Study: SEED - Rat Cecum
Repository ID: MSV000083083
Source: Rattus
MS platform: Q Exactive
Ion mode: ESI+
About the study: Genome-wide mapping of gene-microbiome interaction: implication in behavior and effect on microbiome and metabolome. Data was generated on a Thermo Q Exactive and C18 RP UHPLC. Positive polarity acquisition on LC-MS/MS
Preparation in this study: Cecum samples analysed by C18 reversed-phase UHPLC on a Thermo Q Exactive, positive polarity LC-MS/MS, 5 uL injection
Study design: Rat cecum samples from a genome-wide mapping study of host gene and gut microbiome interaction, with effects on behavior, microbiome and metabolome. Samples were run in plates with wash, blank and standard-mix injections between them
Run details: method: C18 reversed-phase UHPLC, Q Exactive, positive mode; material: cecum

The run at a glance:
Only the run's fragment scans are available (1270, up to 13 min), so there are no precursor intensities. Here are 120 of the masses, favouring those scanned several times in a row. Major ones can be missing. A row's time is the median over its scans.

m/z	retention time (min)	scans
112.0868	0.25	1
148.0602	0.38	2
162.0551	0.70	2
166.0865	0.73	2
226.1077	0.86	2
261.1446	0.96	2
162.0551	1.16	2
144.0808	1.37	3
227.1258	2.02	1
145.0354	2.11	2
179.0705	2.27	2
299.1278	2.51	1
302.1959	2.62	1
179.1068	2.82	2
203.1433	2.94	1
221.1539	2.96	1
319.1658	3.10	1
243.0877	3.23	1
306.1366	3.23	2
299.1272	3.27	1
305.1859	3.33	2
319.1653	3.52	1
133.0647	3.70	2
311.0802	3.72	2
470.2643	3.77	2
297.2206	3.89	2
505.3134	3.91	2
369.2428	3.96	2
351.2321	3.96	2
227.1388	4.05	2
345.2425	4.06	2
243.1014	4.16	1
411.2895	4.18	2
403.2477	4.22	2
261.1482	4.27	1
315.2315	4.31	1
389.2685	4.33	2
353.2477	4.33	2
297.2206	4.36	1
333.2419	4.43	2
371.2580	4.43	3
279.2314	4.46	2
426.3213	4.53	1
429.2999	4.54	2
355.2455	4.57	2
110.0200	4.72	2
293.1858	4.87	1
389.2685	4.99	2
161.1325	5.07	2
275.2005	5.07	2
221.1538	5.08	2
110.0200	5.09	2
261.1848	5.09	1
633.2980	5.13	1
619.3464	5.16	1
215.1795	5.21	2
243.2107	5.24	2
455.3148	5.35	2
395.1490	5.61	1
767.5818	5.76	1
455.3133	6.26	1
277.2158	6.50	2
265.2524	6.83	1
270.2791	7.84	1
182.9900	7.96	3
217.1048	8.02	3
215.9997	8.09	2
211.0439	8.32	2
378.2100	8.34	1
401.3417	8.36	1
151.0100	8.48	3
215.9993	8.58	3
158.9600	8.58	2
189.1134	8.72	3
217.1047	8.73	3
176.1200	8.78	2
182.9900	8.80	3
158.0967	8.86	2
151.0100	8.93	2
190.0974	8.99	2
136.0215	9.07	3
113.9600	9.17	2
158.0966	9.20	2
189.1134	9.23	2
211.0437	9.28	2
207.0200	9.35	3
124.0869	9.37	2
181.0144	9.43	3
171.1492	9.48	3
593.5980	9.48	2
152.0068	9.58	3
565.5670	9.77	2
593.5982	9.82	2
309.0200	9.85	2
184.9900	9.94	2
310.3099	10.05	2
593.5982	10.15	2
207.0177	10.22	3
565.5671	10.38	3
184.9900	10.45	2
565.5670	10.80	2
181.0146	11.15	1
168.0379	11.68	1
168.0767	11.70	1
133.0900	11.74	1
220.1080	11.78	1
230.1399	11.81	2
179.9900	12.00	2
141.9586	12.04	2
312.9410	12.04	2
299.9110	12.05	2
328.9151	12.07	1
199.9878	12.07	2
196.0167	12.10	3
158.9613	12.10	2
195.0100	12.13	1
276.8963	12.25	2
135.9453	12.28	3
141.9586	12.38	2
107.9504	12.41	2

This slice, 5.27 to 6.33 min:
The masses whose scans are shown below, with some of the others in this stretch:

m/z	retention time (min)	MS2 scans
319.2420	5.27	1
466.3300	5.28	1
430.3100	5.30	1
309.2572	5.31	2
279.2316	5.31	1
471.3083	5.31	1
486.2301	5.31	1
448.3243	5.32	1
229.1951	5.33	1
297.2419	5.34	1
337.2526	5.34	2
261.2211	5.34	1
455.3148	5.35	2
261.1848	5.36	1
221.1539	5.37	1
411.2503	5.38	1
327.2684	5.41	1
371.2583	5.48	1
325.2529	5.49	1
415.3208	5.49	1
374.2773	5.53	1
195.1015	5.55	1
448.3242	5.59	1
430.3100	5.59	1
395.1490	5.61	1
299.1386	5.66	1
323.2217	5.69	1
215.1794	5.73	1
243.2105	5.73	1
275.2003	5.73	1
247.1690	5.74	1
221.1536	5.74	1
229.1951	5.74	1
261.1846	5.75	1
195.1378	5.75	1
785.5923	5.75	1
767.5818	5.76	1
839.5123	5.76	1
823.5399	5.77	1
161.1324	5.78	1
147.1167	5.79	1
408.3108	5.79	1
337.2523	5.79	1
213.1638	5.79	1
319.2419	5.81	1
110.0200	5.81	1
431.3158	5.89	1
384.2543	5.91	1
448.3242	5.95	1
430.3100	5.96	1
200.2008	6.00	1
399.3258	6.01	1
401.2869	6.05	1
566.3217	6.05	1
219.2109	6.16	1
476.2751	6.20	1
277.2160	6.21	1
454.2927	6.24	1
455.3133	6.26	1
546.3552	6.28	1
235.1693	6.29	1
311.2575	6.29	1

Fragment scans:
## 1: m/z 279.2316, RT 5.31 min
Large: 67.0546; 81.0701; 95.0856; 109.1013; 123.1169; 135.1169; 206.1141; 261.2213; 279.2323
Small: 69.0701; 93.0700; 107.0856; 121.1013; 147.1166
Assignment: Ion formula C18H31O2+; adduct and structure open.
Peak assignments: 279.2323 precursor; 261.2213 C18H29O+ (H2O lost); 147.1166 C11H15+ (C7H16O2 lost); 135.1169 C10H15+ (C8H16O2 lost); 123.1169 C9H15+ (C9H16O2 lost); 121.1013 C9H13+ (C9H18O2 lost); 109.1013 C8H13+ (C10H18O2 lost); 107.0856 C8H11+ (C10H20O2 lost); 95.0856 C7H11+ (C11H20O2 lost); 93.0700 C7H9+ (C11H22O2 lost); 81.0701 C6H9+ (C12H22O2 lost); 69.0701 C5H9+; 67.0546 C5H7+

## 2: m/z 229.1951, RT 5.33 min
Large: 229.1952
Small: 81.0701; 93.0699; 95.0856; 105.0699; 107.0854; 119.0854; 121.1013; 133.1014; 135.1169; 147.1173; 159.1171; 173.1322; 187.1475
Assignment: Ion formula C17H25+; adduct and structure open.
Peak assignments: 229.1952 precursor; 187.1475 C14H19+ (C3H6 lost); 173.1322 C13H17+ (C4H8 lost); 159.1171 C12H15+ (C5H10 lost); 147.1173 C11H15+ (C6H10 lost); 135.1169 C10H15+ (C7H10 lost); 133.1014 C10H13+ (C7H12 lost); 121.1013 C9H13+ (C8H12 lost); 119.0854 C9H11+ (C8H14 lost); 107.0854 C8H11+ (C9H14 lost); 105.0699 C8H9+ (C9H16 lost); 95.0856 C7H11+ (C10H14 lost); 93.0699 C7H9+ (C10H16 lost); 81.0701 C6H9+ (C11H16 lost)

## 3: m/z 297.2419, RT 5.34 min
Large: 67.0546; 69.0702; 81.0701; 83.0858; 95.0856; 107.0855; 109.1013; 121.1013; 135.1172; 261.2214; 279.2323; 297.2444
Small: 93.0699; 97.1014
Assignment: A weak lead: FA 18:1;O2, C18H34O4, [M+H-H2O]+.
Peak assignments: 297.2444 precursor; 279.2323 C18H31O2+ (H2O lost); 261.2214 C18H29O+ (2 H2O lost); 135.1172 C10H15+ (C8H18O3 lost); 121.1013 C9H13+ (C9H20O3 lost); 109.1013 C8H13+ (C10H20O3 lost); 107.0855 C8H11+ (C10H22O3 lost); 97.1014 C7H13+; 95.0856 C7H11+; 93.0699 C7H9+; 83.0858 C6H11+; 81.0701 C6H9+; 69.0702 C5H9+; 67.0546 C5H7+

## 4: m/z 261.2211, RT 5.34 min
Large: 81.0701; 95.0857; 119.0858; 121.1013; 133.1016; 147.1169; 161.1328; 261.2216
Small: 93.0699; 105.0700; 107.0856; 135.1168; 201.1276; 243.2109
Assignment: Ion formula C18H29O+; adduct and structure open.
Peak assignments: 261.2216 precursor; 243.2109 C18H27+ (H2O lost); 161.1328 C12H17+ (C6H12O lost); 147.1169 C11H15+ (C7H14O lost); 135.1168 C10H15+ (C8H14O lost); 133.1016 C10H13+ (C8H16O lost); 121.1013 C9H13+ (C9H16O lost); 119.0858 C9H11+ (C9H18O lost); 107.0856 C8H11+ (C10H18O lost); 105.0700 C8H9+ (C10H20O lost); 95.0857 C7H11+ (C11H18O lost); 93.0699 C7H9+ (C11H20O lost); 81.0701 C6H9+ (C12H20O lost)

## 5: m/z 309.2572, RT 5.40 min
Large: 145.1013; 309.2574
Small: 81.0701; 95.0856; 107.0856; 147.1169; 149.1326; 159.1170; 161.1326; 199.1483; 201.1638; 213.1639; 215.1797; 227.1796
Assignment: Ion formula C23H33+; adduct and structure open. Possibly formed in the source.
Peak assignments: 309.2574 precursor; 227.1796 C17H23+ (C6H10 lost); 215.1797 C16H23+ (C7H10 lost); 213.1639 C16H21+ (C7H12 lost); 201.1638 C15H21+ (C8H12 lost); 199.1483 C15H19+ (C8H14 lost); 161.1326 C12H17+ (C11H16 lost); 159.1170 C12H15+ (C11H18 lost); 149.1326 C11H17+ (C12H16 lost); 147.1169 C11H15+ (C12H18 lost); 145.1013 C11H13+ (C12H20 lost); 107.0856 C8H11+; 95.0856 C7H11+; 81.0701 C6H9+

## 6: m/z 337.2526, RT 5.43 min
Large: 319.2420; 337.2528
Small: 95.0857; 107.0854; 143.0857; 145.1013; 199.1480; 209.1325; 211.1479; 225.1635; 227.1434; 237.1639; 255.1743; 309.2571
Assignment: Ion formula C24H33O+; adduct and structure open.
Peak assignments: 337.2528 precursor; 319.2420 C24H31+ (H2O lost); 309.2571 C23H33+ (CO lost); 255.1743 C18H23O+ (C6H10 lost); 237.1639 C18H21+ (C6H12O lost); 227.1434 C16H19O+ (C8H14 lost); 225.1635 C17H21+ (C7H12O lost); 211.1479 C16H19+ (C8H14O lost); 209.1325 C16H17+ (C8H16O lost); 199.1480 C15H19+ (C9H14O lost); 145.1013 C11H13+ (C13H20O lost); 143.0857 C11H11+ (C13H22O lost); 107.0854 C8H11+; 95.0857 C7H11+

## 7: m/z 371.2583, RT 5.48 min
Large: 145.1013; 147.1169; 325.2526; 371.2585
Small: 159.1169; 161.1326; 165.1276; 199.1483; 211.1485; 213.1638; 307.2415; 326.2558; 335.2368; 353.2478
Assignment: Ion formula C24H35O3+; adduct and structure open. Class: Steroids and steroid derivatives.
Peak assignments: 371.2585 precursor; 353.2478 C24H33O2+ (H2O lost); 335.2368 C24H31O+ (2 H2O lost); 325.2526 C23H33O+ (CH2O2 lost); 307.2415 C23H31+ (CH2O2 + H2O lost); 213.1638 C16H21+ (C8H14O3 lost); 211.1485 C16H19+ (C8H16O3 lost); 199.1483 C15H19+ (C9H16O3 lost); 165.1276 C11H17O+; 161.1326 C12H17+; 159.1169 C12H15+; 147.1169 C11H15+; 145.1013 C11H13+

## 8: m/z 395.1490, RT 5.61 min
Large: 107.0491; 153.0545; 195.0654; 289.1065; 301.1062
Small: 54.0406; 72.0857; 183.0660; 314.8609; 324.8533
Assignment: Ion formula C23H23O6+; adduct and structure open.
Peak assignments: 301.1062 C17H17O5+ (C6H6O lost); 289.1065 C16H17O5+ (C7H6O lost); 195.0654 C10H11O4+; 183.0660 C9H11O4+; 153.0545 C8H9O3+; 107.0491 C7H7O+

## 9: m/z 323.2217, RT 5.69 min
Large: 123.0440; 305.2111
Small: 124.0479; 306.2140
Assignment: Ion C19H31O4+, likely [M+H]+ of C19H30O4; structure open.
Peak assignments: 305.2111 C19H29O3+ (H2O lost); 123.0440 C7H7O2+
Candidates for C19H30O4 [M+H]+, with the chance of each: O=C(O)CCCCCCCCCCCCc1cc(O)cc(O)c1 (in silico) 0.17; not listed 0.83

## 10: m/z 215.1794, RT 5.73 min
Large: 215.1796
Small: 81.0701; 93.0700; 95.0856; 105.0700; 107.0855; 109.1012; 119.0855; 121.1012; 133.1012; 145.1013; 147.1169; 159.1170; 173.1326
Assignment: Ion formula C16H23+; adduct and structure open.
Peak assignments: 215.1796 precursor; 173.1326 C13H17+ (C3H6 lost); 159.1170 C12H15+ (C4H8 lost); 147.1169 C11H15+ (C5H8 lost); 145.1013 C11H13+ (C5H10 lost); 133.1012 C10H13+ (C6H10 lost); 121.1012 C9H13+ (C7H10 lost); 119.0855 C9H11+ (C7H12 lost); 109.1012 C8H13+ (C8H10 lost); 107.0855 C8H11+ (C8H12 lost); 105.0700 C8H9+ (C8H14 lost); 95.0856 C7H11+ (C9H12 lost); 93.0700 C7H9+ (C9H14 lost); 81.0701 C6H9+ (C10H14 lost)

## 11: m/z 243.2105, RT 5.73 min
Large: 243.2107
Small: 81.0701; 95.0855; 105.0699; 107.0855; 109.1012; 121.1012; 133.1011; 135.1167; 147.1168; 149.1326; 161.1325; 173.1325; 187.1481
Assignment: Ion formula C18H27+; adduct and structure open.
Peak assignments: 243.2107 precursor; 187.1481 C14H19+ (C4H8 lost); 173.1325 C13H17+ (C5H10 lost); 161.1325 C12H17+ (C6H10 lost); 149.1326 C11H17+ (C7H10 lost); 147.1168 C11H15+ (C7H12 lost); 135.1167 C10H15+ (C8H12 lost); 133.1011 C10H13+ (C8H14 lost); 121.1012 C9H13+ (C9H14 lost); 109.1012 C8H13+ (C10H14 lost); 107.0855 C8H11+ (C10H16 lost); 105.0699 C8H9+ (C10H18 lost); 95.0855 C7H11+ (C11H16 lost); 81.0701 C6H9+ (C12H18 lost)

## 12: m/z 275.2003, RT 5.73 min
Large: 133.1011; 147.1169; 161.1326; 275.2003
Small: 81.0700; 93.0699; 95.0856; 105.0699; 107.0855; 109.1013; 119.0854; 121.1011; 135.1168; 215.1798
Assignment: Ion formula C18H27O2+; adduct and structure open.
Peak assignments: 275.2003 precursor; 215.1798 C16H23+ (C2H4O2 lost); 161.1326 C12H17+ (C6H10O2 lost); 147.1169 C11H15+ (C7H12O2 lost); 135.1168 C10H15+ (C8H12O2 lost); 133.1011 C10H13+ (C8H14O2 lost); 121.1011 C9H13+ (C9H14O2 lost); 119.0854 C9H11+ (C9H16O2 lost); 109.1013 C8H13+ (C10H14O2 lost); 107.0855 C8H11+ (C10H16O2 lost); 105.0699 C8H9+ (C10H18O2 lost); 95.0856 C7H11+ (C11H16O2 lost); 93.0699 C7H9+ (C11H18O2 lost); 81.0700 C6H9+ (C12H18O2 lost)

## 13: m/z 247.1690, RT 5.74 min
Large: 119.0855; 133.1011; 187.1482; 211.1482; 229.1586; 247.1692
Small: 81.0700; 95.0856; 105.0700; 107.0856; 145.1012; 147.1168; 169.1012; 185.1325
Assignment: Level 3: related to the [M+H-H2O]+ ion of 7-methylidene-10-oxo-4-propan-2-ylundec-5-enoic acid, C=C(C=CC(CCC(=O)O)C(C)C)CCC(C)=O, with +C (+12.0000 Da). 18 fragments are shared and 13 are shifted. That gives C16H23O2+. The scaffold is a hypothesis.
Peak assignments: 247.1692 precursor; 229.1586 C16H21O+ (H2O lost); 211.1482 C16H19+ (2 H2O lost); 187.1482 C14H19+ (C2H4O2 lost); 185.1325 C14H17+ (C2H6O2 lost); 169.1012 C13H13+; 147.1168 C11H15+ (C5H8O2 lost); 145.1012 C11H13+ (C5H10O2 lost); 133.1011 C10H13+ (C6H10O2 lost); 119.0855 C9H11+ (C7H12O2 lost); 107.0856 C8H11+ (C8H12O2 lost); 105.0700 C8H9+ (C8H14O2 lost); 95.0856 C7H11+ (C9H12O2 lost); 81.0700 C6H9+ (C10H14O2 lost)

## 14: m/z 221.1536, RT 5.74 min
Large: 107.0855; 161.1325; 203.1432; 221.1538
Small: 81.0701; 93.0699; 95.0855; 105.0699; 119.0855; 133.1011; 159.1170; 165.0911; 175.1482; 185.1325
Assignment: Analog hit: Walleminone | C=C1CC(O)C(O)C(C)C(=O)CC2C1CC2(C)C | [M+H-H2O]+ | delta -14.0157 | -CH2. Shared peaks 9, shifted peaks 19. That gives C14H21O2+. Treat the relationship as a lead only.
Peak assignments: 221.1538 precursor; 203.1432 C14H19O+ (H2O lost); 185.1325 C14H17+ (2 H2O lost); 175.1482 C13H19+ (CH2O2 lost); 165.0911 C10H13O2+ (C4H8 lost); 161.1325 C12H17+ (C2H4O2 lost); 159.1170 C12H15+ (C2H6O2 lost); 133.1011 C10H13+ (C4H8O2 lost); 119.0855 C9H11+ (C5H10O2 lost); 107.0855 C8H11+ (C6H10O2 lost); 105.0699 C8H9+ (C6H12O2 lost); 95.0855 C7H11+ (C7H10O2 lost); 93.0699 C7H9+ (C7H12O2 lost); 81.0701 C6H9+ (C8H12O2 lost)

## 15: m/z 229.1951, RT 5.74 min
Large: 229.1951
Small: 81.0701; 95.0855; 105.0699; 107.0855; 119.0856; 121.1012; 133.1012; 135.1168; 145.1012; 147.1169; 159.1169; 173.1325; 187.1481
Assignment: Ion formula C17H25+; adduct and structure open.
Peak assignments: 229.1951 precursor; 187.1481 C14H19+ (C3H6 lost); 173.1325 C13H17+ (C4H8 lost); 159.1169 C12H15+ (C5H10 lost); 147.1169 C11H15+ (C6H10 lost); 145.1012 C11H13+ (C6H12 lost); 135.1168 C10H15+ (C7H10 lost); 133.1012 C10H13+ (C7H12 lost); 121.1012 C9H13+ (C8H12 lost); 119.0856 C9H11+ (C8H14 lost); 107.0855 C8H11+ (C9H14 lost); 105.0699 C8H9+ (C9H16 lost); 95.0855 C7H11+ (C10H14 lost); 81.0701 C6H9+ (C11H16 lost)

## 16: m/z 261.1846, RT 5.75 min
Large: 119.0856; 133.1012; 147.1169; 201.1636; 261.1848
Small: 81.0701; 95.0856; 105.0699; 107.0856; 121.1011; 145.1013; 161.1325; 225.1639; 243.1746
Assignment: Ion formula C17H25O2+; adduct and structure open. Possibly formed in the source.
Peak assignments: 261.1848 precursor; 243.1746 C17H23O+ (H2O lost); 225.1639 C17H21+ (2 H2O lost); 201.1636 C15H21+ (C2H4O2 lost); 161.1325 C12H17+ (C5H8O2 lost); 147.1169 C11H15+ (C6H10O2 lost); 145.1013 C11H13+ (C6H12O2 lost); 133.1012 C10H13+ (C7H12O2 lost); 121.1011 C9H13+ (C8H12O2 lost); 119.0856 C9H11+ (C8H14O2 lost); 107.0856 C8H11+ (C9H14O2 lost); 105.0699 C8H9+ (C9H16O2 lost); 95.0856 C7H11+ (C10H14O2 lost); 81.0701 C6H9+ (C11H16O2 lost)

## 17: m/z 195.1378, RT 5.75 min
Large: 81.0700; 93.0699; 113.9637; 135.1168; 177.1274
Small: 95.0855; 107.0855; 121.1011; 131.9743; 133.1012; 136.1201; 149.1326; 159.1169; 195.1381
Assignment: Ion C12H19O2+, likely [M+H]+ of C12H18O2; structure open.
Peak assignments: 195.1381 precursor; 177.1274 C12H17O+ (H2O lost); 159.1169 C12H15+ (2 H2O lost); 149.1326 C11H17+ (CH2O2 lost); 135.1168 C10H15+ (C2H4O2 lost); 133.1012 C10H13+ (C2H6O2 lost); 121.1011 C9H13+ (C3H6O2 lost); 107.0855 C8H11+ (C4H8O2 lost); 95.0855 C7H11+ (C5H8O2 lost); 93.0699 C7H9+ (C5H10O2 lost); 81.0700 C6H9+ (C6H10O2 lost)

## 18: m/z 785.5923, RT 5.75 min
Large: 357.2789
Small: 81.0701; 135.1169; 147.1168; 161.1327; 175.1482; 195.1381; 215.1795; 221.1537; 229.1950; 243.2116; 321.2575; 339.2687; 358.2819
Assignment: Ion formula C48H81O8+; adduct and structure open.
Peak assignments: 357.2789 C24H37O2+; 339.2687 C24H35O+; 321.2575 C24H33+; 243.2116 C18H27+; 229.1950 C17H25+; 221.1537 C14H21O2+; 215.1795 C16H23+; 195.1381 C12H19O2+; 175.1482 C13H19+; 161.1327 C12H17+; 147.1168 C11H15+; 135.1169 C10H15+; 81.0701 C6H9+

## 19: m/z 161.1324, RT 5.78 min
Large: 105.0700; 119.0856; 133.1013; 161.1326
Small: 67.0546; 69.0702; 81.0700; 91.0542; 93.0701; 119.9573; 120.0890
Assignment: Ion formula C12H17+; adduct and structure open.
Peak assignments: 161.1326 precursor; 133.1013 C10H13+ (C2H4 lost); 119.0856 C9H11+ (C3H6 lost); 105.0700 C8H9+ (C4H8 lost); 93.0701 C7H9+ (C5H8 lost); 91.0542 C7H7+ (C5H10 lost); 81.0700 C6H9+ (C6H8 lost); 69.0702 C5H9+ (C7H8 lost); 67.0546 C5H7+ (C7H10 lost)

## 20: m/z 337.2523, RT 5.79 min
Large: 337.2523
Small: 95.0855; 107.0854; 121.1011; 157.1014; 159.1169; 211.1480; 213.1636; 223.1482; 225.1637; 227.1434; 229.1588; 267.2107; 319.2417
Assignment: Ion formula C24H33O+; adduct and structure open.
Peak assignments: 337.2523 precursor; 319.2417 C24H31+ (H2O lost); 267.2107 C20H27+ (C4H6O lost); 229.1588 C16H21O+ (C8H12 lost); 227.1434 C16H19O+ (C8H14 lost); 225.1637 C17H21+ (C7H12O lost); 223.1482 C17H19+ (C7H14O lost); 213.1636 C16H21+ (C8H12O lost); 211.1480 C16H19+ (C8H14O lost); 159.1169 C12H15+ (C12H18O lost); 157.1014 C12H13+ (C12H20O lost); 121.1011 C9H13+; 107.0854 C8H11+; 95.0855 C7H11+

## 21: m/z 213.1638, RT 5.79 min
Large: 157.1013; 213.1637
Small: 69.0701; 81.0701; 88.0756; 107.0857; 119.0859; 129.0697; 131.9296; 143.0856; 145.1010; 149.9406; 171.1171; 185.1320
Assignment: Ion formula C16H21+; adduct and structure open. Possibly formed in the source.
Peak assignments: 213.1637 precursor; 185.1320 C14H17+ (C2H4 lost); 171.1171 C13H15+ (C3H6 lost); 157.1013 C12H13+ (C4H8 lost); 145.1010 C11H13+ (C5H8 lost); 143.0856 C11H11+ (C5H10 lost); 129.0697 C10H9+ (C6H12 lost); 119.0859 C9H11+ (C7H10 lost); 107.0857 C8H11+ (C8H10 lost); 81.0701 C6H9+ (C10H12 lost); 69.0701 C5H9+ (C11H12 lost)

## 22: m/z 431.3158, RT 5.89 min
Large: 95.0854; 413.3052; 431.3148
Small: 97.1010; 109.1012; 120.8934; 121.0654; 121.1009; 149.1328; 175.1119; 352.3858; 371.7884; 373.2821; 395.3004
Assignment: Ion formula C27H43O4+; adduct and structure open.
Peak assignments: 431.3148 precursor; 413.3052 C27H41O3+ (H2O lost); 175.1119 C12H15O+; 149.1328 C11H17+; 121.1009 C9H13+; 121.0654 C8H9O+; 109.1012 C8H13+; 97.1010 C7H13+; 95.0854 C7H11+

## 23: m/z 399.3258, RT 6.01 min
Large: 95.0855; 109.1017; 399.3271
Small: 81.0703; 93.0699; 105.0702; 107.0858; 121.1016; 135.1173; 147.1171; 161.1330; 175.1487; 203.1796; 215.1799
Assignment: Ion formula C27H43O2+; adduct and structure open.
Peak assignments: 399.3271 precursor; 215.1799 C16H23+ (C11H20O2 lost); 203.1796 C15H23+ (C12H20O2 lost); 175.1487 C13H19+; 161.1330 C12H17+; 147.1171 C11H15+; 135.1173 C10H15+; 121.1016 C9H13+; 109.1017 C8H13+; 107.0858 C8H11+; 105.0702 C8H9+; 95.0855 C7H11+; 93.0699 C7H9+; 81.0703 C6H9+
Candidates, with the chance of each: 3-hydroxy-5-cholestenoic acid, CC(CCCC(C)C1CCC2C3CC=C4CC(O)CCC4(C)C3CCC12C)C(=O)O as [M+H-H2O]+ 0.07; 3beta,7beta-Dihydroxy-5beta-cholestan-26-oic acid, CC(CCCC(C)C1CCC2C3C(O)CC4CC(O)CCC4(C)C3CCC12C)C(=O)O as [M+H-2H2O]+ 0.06; not listed 0.87

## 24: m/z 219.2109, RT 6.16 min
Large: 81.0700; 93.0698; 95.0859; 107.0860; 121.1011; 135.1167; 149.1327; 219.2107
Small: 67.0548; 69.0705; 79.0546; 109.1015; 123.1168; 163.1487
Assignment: Ion formula C16H27+; adduct and structure open.
Peak assignments: 219.2107 precursor; 163.1487 C12H19+ (C4H8 lost); 149.1327 C11H17+ (C5H10 lost); 135.1167 C10H15+ (C6H12 lost); 123.1168 C9H15+ (C7H12 lost); 121.1011 C9H13+ (C7H14 lost); 109.1015 C8H13+ (C8H14 lost); 107.0860 C8H11+ (C8H16 lost); 95.0859 C7H11+ (C9H16 lost); 93.0698 C7H9+ (C9H18 lost); 81.0700 C6H9+ (C10H18 lost); 79.0546 C6H7+ (C10H20 lost); 69.0705 C5H9+ (C11H18 lost); 67.0548 C5H7+ (C11H20 lost)

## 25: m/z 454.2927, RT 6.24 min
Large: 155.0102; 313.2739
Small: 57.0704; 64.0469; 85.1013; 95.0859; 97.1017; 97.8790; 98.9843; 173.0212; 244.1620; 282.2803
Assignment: Level 3: LPE 16:0 | C21H44NO7P | [M+H]+.
Peak assignments: 313.2739 C19H37O3+ (C2H8NO4P lost); 173.0212 C3H10O6P+; 155.0102 C3H8O5P+; 98.9843 H4O4P+; 97.1017 C7H13+; 95.0859 C7H11+; 85.1013 C6H13+; 57.0704 C4H9+

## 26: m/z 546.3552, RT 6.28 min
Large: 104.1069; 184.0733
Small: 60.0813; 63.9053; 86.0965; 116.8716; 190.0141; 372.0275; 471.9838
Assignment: [M+H]+ of LPC 20:3, C28H52NO7P (rule-based lipid annotation).
Peak assignments: 184.0733 C5H15NO4P+; 104.1069 C5H14NO+; 86.0965 C5H12N+; 60.0813 C3H10N+

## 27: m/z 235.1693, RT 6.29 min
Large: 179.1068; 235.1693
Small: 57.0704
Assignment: Ion C15H23O2+, likely [M+H]+ of C15H22O2; structure open.
Peak assignments: 235.1693 precursor; 179.1068 C11H15O2+ (C4H8 lost); 57.0704 C4H9+ (C11H14O2 lost)
Candidates for C15H22O2 [M+H]+, with the chance of each: 3,5-Ditert-butyl-4-hydroxybenzaldehyde, CC(C)(C)c1cc(C=O)cc(C(C)(C)C)c1O 0.41; 3,5-Di-tert-butylsalicylaldehyde, CC(C)(C)c1cc(C=O)c(O)c(C(C)(C)C)c1 0.07; not listed 0.52

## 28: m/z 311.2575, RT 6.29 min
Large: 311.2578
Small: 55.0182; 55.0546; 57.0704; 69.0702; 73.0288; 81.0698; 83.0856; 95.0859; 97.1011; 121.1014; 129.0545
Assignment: Ion formula C19H35O3+; adduct and structure open.
Peak assignments: 311.2578 precursor; 129.0545 C6H9O3+ (C13H26 lost); 121.1014 C9H13+ (C10H22O3 lost); 97.1011 C7H13+; 95.0859 C7H11+; 83.0856 C6H11+; 81.0698 C6H9+; 73.0288 C3H5O2+; 69.0702 C5H9+; 57.0704 C4H9+; 55.0546 C4H7+; 55.0182 C3H3O+

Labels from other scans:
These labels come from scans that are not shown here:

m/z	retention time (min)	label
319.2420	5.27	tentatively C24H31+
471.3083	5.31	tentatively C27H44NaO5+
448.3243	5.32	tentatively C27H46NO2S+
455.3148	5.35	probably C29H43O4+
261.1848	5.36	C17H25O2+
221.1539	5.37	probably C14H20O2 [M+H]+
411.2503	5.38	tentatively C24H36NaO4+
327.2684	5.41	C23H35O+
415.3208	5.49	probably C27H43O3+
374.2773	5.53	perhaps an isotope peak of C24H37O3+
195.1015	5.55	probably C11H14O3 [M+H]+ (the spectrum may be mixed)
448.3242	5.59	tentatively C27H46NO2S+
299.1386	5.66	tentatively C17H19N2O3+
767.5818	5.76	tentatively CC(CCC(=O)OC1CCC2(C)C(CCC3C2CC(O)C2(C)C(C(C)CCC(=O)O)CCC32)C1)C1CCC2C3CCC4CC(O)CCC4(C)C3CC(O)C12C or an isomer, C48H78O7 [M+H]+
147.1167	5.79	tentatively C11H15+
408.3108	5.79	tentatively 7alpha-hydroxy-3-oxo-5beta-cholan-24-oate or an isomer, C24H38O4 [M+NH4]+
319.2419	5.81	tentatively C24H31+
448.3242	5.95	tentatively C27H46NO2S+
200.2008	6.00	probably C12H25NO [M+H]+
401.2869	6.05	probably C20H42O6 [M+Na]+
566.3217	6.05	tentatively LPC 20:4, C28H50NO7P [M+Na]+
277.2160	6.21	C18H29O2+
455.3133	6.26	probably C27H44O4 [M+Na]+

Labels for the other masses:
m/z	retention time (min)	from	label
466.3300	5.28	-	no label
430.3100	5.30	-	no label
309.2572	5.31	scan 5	probably C23H33+
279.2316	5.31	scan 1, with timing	probably [M+H-2H2O]+ of the molecule that gives 297.2419 (tentatively FA 18:1;O2)
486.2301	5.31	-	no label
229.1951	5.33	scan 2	C17H25+
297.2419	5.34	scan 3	tentatively FA 18:1;O2, C18H34O4 [M+H-H2O]+
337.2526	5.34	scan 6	C24H33O+
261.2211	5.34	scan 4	C18H29O+
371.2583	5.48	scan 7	C24H35O3+
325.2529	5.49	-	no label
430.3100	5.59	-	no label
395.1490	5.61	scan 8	C23H23O6+
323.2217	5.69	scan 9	probably C19H30O4 [M+H]+
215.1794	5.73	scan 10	C16H23+
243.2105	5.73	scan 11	C18H27+
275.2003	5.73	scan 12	C18H27O2+
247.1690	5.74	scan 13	C16H23O2+
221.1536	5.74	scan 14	C14H21O2+
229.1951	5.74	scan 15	C17H25+
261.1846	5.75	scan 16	C17H25O2+
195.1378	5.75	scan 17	probably C12H18O2 [M+H]+
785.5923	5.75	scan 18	C48H81O8+
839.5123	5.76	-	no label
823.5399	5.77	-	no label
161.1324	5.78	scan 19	C12H17+
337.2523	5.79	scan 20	C24H33O+
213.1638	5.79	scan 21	C16H21+
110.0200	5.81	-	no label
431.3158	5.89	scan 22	C27H43O4+
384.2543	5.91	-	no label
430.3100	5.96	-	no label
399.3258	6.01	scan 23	C27H43O2+
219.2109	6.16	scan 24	C16H27+
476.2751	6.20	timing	probably [M+Na]+ of the molecule that gives 454.2927 (LPE 16:0)
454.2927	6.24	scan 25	LPE 16:0, C21H44NO7P [M+H]+
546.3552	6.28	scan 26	LPC 20:3, C28H52NO7P [M+H]+
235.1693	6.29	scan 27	probably C15H22O2 [M+H]+
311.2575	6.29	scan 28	C19H35O3+

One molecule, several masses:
- At 5.34 min, 2 masses probably come from one molecule, tentatively FA 18:1;O2 (C18H34O4): 297.2419 [M+H-H2O]+ and 279.2316 [M+H-2H2O]+.
- At 6.24 min, 2 masses probably come from one molecule, LPE 16:0 (C21H44NO7P): 454.2927 [M+H]+ and 476.2751 [M+Na]+.